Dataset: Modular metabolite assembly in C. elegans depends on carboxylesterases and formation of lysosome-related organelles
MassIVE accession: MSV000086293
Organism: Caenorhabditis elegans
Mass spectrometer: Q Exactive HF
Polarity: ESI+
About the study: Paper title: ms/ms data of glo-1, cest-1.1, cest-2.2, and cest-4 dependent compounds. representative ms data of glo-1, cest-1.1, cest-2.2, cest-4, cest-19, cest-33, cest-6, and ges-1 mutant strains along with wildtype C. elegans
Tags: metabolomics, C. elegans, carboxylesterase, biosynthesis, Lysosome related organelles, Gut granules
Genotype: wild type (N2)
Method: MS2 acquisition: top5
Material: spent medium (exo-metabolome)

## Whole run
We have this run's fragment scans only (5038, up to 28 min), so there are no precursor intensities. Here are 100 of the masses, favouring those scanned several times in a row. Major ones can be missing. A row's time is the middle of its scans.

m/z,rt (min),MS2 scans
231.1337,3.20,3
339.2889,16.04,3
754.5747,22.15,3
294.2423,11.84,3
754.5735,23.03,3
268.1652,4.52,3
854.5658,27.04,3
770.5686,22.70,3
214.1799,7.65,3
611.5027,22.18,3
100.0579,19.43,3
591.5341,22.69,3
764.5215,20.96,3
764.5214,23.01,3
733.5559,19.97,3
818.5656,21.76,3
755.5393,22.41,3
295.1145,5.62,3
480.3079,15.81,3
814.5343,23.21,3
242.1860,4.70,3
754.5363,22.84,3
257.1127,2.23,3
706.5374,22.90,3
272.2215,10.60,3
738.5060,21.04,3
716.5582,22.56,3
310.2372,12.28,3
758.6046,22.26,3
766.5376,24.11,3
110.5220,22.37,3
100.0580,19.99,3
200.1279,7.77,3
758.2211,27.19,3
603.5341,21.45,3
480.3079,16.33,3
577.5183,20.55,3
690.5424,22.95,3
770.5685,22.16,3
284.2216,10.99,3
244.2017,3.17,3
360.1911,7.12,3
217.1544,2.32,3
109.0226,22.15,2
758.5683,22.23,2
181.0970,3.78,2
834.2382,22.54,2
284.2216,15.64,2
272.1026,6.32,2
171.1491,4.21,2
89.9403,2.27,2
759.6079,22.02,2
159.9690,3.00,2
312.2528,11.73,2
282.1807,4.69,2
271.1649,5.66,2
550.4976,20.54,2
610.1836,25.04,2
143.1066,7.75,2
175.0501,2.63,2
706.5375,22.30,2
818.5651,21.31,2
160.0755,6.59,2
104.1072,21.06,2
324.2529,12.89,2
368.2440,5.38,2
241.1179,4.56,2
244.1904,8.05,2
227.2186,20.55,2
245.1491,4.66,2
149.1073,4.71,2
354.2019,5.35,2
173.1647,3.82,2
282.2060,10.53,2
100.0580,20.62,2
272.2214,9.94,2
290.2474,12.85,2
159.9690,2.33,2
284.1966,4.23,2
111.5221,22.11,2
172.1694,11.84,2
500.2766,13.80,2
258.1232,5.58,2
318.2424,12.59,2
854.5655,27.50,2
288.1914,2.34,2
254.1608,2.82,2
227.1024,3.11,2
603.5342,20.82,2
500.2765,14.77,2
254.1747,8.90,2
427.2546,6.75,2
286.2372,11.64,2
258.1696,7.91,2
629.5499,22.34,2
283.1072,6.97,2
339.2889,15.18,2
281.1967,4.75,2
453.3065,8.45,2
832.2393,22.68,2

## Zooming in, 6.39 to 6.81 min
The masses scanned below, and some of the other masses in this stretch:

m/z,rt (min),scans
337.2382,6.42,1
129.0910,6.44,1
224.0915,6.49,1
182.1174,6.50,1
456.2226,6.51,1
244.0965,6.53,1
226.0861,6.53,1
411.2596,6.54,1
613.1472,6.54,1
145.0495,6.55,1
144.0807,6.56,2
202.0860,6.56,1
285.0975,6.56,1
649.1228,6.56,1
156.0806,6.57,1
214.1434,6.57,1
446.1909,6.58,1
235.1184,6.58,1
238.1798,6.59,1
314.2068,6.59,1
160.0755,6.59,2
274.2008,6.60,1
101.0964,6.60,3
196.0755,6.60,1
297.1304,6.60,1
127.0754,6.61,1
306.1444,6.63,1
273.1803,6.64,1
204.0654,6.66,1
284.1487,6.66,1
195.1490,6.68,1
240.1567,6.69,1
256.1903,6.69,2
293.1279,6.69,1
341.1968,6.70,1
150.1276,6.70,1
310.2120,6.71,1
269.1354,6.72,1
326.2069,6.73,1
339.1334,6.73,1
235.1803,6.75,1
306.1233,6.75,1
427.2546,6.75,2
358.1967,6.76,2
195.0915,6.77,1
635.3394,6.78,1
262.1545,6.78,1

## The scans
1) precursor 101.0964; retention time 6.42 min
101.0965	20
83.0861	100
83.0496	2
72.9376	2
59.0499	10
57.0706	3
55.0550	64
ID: Mass differences fit H2O to 83.0861, C2H6O to 55.0550. Peaks explained: 83.0861 C6H11+, 59.0499 C3H7O+, 55.0550 C4H7+. C6H13O+; most likely C6H12O as [M+H]+. No structure assigned. Estimated probability 0.74.

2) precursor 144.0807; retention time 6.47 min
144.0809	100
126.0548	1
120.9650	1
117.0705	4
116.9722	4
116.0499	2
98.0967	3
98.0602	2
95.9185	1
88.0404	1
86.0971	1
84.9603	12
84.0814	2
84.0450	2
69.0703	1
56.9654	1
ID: Mass differences fit HCN to 117.0705, C2H4 to 116.0499. Fragments: 117.0705 C9H9+, 116.0499 C8H6N+. Best ion formula, uncertain: C10H10N+.

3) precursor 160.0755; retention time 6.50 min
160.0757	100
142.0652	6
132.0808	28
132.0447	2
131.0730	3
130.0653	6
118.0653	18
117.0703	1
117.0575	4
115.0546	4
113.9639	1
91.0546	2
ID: Fragment formulas: 132.0808 C9H10N+, 130.0653 C9H8N+, 118.0653 C8H8N+. Neutral formula C10H9NO ([M+H]+); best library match Indole-3-acetaldehyde, SMILES c1[nH]c2ccccc2c1CC=O. Class: Organoheterocyclic compounds > Indoles and derivatives.

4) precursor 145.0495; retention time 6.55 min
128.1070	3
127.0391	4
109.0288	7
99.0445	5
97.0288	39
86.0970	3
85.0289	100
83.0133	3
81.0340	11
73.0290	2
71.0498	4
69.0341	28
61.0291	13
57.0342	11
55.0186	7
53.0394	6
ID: Ion formula C6H9O4+; adduct and structure open. Estimated probability 1.00.

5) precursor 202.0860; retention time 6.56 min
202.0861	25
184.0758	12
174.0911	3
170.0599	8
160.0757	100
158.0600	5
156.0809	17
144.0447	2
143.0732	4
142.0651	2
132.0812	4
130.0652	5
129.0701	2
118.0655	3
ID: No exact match. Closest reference: Methyl-2-hydroxy-3-(1H-indol-2-yl)propanoate, COC(=O)C(O)Cc1cc2ccccc2[nH]1 ([M+H]+ 220.0968), shifted by -18.0106 (-H2O). Ion formula C12H12NO2+. Likely change: water lost: an anhydro form, or an in-source dehydration ion of the same compound. The link is tentative.

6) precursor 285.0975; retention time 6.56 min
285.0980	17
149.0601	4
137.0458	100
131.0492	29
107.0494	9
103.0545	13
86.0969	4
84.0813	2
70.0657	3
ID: C14H13N4O3+; most likely C14H12N4O3 as [M+H]+. No structure assigned. Estimated probability 0.98. Class: Carboxylic acids and derivatives.

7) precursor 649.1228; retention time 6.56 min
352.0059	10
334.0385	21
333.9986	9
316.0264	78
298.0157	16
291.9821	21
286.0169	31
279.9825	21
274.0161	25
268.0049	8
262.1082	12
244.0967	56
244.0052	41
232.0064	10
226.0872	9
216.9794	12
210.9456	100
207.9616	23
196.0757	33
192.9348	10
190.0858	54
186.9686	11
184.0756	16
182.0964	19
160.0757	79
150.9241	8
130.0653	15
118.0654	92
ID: Fragments with one fitting formula: 160.0757 C10H10NO+, 130.0653 C9H8N+, 118.0654 C8H8N+.

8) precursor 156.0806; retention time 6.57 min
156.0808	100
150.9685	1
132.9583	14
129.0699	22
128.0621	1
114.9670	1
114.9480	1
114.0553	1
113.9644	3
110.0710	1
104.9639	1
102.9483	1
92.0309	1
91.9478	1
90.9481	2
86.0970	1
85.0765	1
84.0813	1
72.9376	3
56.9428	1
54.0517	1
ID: Mass differences fit HCN to 129.0699. Ion formula C11H10N+; adduct and structure open. A better scan would help confirm this. Estimated probability 0.97.

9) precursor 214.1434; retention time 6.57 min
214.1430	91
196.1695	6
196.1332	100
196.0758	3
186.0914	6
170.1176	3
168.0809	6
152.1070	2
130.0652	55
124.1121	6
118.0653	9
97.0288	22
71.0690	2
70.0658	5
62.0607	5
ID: Assigned ions: 196.1332 C11H18NO2+, 130.0652 C9H8N+, 118.0653 C8H8N+, 97.0288 C5H5O2+. Ion formula C11H20NO3+; adduct and structure open. Estimated probability 0.96.
Candidates for C11H21NO4 [M+H-H2O]+, with the chance of each:
- 9-(2-hydroxyethylamino)-9-oxononanoic acid, O=C(O)CCCCCCCC(=O)NCCO, p=0.16
- not listed, p=0.84

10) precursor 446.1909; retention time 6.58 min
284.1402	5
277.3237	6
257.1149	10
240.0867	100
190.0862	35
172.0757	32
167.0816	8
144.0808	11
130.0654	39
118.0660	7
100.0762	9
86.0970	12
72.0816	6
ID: Fragments with one fitting formula: 172.0757 C11H10NO+, 144.0808 C10H10N+, 130.0654 C9H8N+, 100.0762 C5H10NO+, 86.0970 C5H12N+. Often a marker: 130.0654 (indole methylene); isomers are possible.

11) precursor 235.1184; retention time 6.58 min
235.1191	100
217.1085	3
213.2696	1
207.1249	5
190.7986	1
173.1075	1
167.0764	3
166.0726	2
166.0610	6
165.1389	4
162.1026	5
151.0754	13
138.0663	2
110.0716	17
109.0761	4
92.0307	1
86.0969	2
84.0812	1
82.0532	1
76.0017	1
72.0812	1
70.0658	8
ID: [M+H]+ of C11H14N4O2. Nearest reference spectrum Cyclo(his-pro), O=C1NC(Cc2cnc[nH]2)C(=O)N2CCCC12; the fit is partial, so an isomer is as likely. (Organic acids and derivatives / Carboxylic acids and derivatives)

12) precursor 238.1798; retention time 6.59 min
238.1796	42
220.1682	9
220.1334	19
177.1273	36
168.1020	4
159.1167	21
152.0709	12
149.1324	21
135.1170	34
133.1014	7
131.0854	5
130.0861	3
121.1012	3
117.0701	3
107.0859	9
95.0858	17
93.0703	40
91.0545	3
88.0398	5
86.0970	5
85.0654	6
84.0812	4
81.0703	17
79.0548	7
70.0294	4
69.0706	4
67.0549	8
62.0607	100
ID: Lipid: NAE 12:3 (C14H23NO2, [M+H]+).

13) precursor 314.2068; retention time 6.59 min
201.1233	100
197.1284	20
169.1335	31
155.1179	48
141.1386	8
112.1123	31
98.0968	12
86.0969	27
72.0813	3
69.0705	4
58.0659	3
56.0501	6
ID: Ion formula C15H28N3O4+; adduct and structure open. Estimated probability 0.99. Class: Carboxylic acids and derivatives.

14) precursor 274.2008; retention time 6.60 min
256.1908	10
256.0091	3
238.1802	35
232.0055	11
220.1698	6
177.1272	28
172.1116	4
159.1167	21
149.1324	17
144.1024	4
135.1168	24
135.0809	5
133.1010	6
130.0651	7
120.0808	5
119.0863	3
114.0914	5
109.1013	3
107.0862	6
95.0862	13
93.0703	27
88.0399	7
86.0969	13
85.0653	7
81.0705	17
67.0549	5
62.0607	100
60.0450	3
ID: C14H28NO4+; most likely C14H27NO4 as [M+H]+. No structure assigned. Estimated probability 0.88.

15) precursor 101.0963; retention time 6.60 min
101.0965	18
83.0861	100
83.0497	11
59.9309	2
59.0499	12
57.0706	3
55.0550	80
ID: Mass differences fit H2O to 83.0861, C3H6 to 59.0499, C2H6O to 55.0550. Fragment formulas: 83.0861 C6H11+, 55.0550 C4H7+. C6H13O+; most likely C6H12O as [M+H]+. No structure assigned. Estimated probability 0.74.

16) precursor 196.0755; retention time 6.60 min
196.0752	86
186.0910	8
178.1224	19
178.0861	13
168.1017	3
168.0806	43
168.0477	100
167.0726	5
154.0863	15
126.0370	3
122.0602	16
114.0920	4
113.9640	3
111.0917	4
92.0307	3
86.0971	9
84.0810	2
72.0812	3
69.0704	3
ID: Mass differences fit CO to 168.0806. Best ion formula, uncertain: C13H10NO+.

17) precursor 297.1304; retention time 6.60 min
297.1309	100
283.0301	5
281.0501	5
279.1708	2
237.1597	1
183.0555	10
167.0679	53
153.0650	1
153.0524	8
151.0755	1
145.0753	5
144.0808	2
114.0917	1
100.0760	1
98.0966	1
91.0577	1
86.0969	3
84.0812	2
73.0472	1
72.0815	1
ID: [M+Na]+ of C13H22O6; a weak lead is ascr#7, CC(CCC=CC(=O)O)OC1OC(C)C(O)CC1O or something close to it. A better scan would help confirm this. Estimated probability 0.57.
Candidates for C13H22O6 [M+Na]+, with the chance of each:
- ascr#7, CC(CCC=CC(=O)O)OC1OC(C)C(O)CC1O, p=0.18
- oscr#7, CC1OC(OCCCCC=CC(=O)O)C(O)CC1O, p=0.05
- not listed, p=0.77

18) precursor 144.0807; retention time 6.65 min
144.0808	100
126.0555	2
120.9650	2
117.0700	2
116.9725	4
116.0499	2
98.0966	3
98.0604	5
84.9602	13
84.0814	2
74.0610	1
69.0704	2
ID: Mass differences fit HCN to 117.0700, C2H4 to 116.0499. Best ion formula, uncertain: C10H10N+.

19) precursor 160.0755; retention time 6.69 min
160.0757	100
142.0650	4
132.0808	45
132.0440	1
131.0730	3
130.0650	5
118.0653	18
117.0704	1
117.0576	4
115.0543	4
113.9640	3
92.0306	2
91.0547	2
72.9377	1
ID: Ion formula C10H10NO+; adduct and structure open. Estimated probability 1.00.

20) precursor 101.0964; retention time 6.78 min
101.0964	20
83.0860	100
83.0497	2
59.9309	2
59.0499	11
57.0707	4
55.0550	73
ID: Mass differences fit H2O to 83.0860, C3H6 to 59.0499, C2H6O to 55.0550. Fragments: 83.0860 C6H11+, 59.0499 C3H7O+, 55.0550 C4H7+. C6H13O+; most likely C6H12O as [M+H]+. No structure assigned. Estimated probability 0.74.

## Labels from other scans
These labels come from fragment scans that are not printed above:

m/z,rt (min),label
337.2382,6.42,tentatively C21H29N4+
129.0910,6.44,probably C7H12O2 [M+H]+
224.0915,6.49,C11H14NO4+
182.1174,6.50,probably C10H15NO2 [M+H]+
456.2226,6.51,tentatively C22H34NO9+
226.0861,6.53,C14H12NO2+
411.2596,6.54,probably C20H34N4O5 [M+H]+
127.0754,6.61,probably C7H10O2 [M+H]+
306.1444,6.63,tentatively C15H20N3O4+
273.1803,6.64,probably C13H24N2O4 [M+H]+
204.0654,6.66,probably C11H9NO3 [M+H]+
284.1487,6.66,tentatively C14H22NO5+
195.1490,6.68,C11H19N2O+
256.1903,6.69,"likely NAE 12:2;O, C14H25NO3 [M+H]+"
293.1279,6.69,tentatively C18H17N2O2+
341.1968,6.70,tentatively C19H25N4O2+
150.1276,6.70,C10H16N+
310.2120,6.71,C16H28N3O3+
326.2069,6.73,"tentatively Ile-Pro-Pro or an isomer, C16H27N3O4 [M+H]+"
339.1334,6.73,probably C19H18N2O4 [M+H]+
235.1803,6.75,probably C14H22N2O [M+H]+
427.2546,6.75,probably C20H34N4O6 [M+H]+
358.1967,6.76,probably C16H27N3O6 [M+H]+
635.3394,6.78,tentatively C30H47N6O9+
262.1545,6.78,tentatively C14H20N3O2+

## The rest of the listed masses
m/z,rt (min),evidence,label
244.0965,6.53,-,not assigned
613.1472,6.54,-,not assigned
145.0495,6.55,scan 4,C6H9O4+
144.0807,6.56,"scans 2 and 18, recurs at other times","tentatively C10H10N+ (perhaps background, or a peak's tail)"
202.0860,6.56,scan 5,C12H12NO2+
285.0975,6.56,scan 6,probably C14H12N4O3 [M+H]+
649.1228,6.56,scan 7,not assigned
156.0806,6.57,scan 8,probably C11H10N+
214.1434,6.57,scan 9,C11H20NO3+
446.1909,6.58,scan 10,not assigned
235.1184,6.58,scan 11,"tentatively Cyclo(his-pro) or an isomer, C11H14N4O2 [M+H]+"
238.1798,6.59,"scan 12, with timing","NAE 12:3, C14H23NO2 [M+H]+, though it may just be [M+H-2H2O]+ of the molecule that gives 274.2008 (C14H27NO4)"
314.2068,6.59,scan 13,C15H28N3O4+
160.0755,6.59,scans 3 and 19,"putatively Indole-3-acetaldehyde, C10H9NO [M+H]+"
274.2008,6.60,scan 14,probably C14H27NO4 [M+H]+
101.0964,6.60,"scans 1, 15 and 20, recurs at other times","probably C6H12O [M+H]+ (perhaps background, or a peak's tail)"
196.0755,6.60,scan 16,tentatively C13H10NO+
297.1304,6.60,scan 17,"tentatively ascr#7 or an isomer, C13H22O6 [M+Na]+"
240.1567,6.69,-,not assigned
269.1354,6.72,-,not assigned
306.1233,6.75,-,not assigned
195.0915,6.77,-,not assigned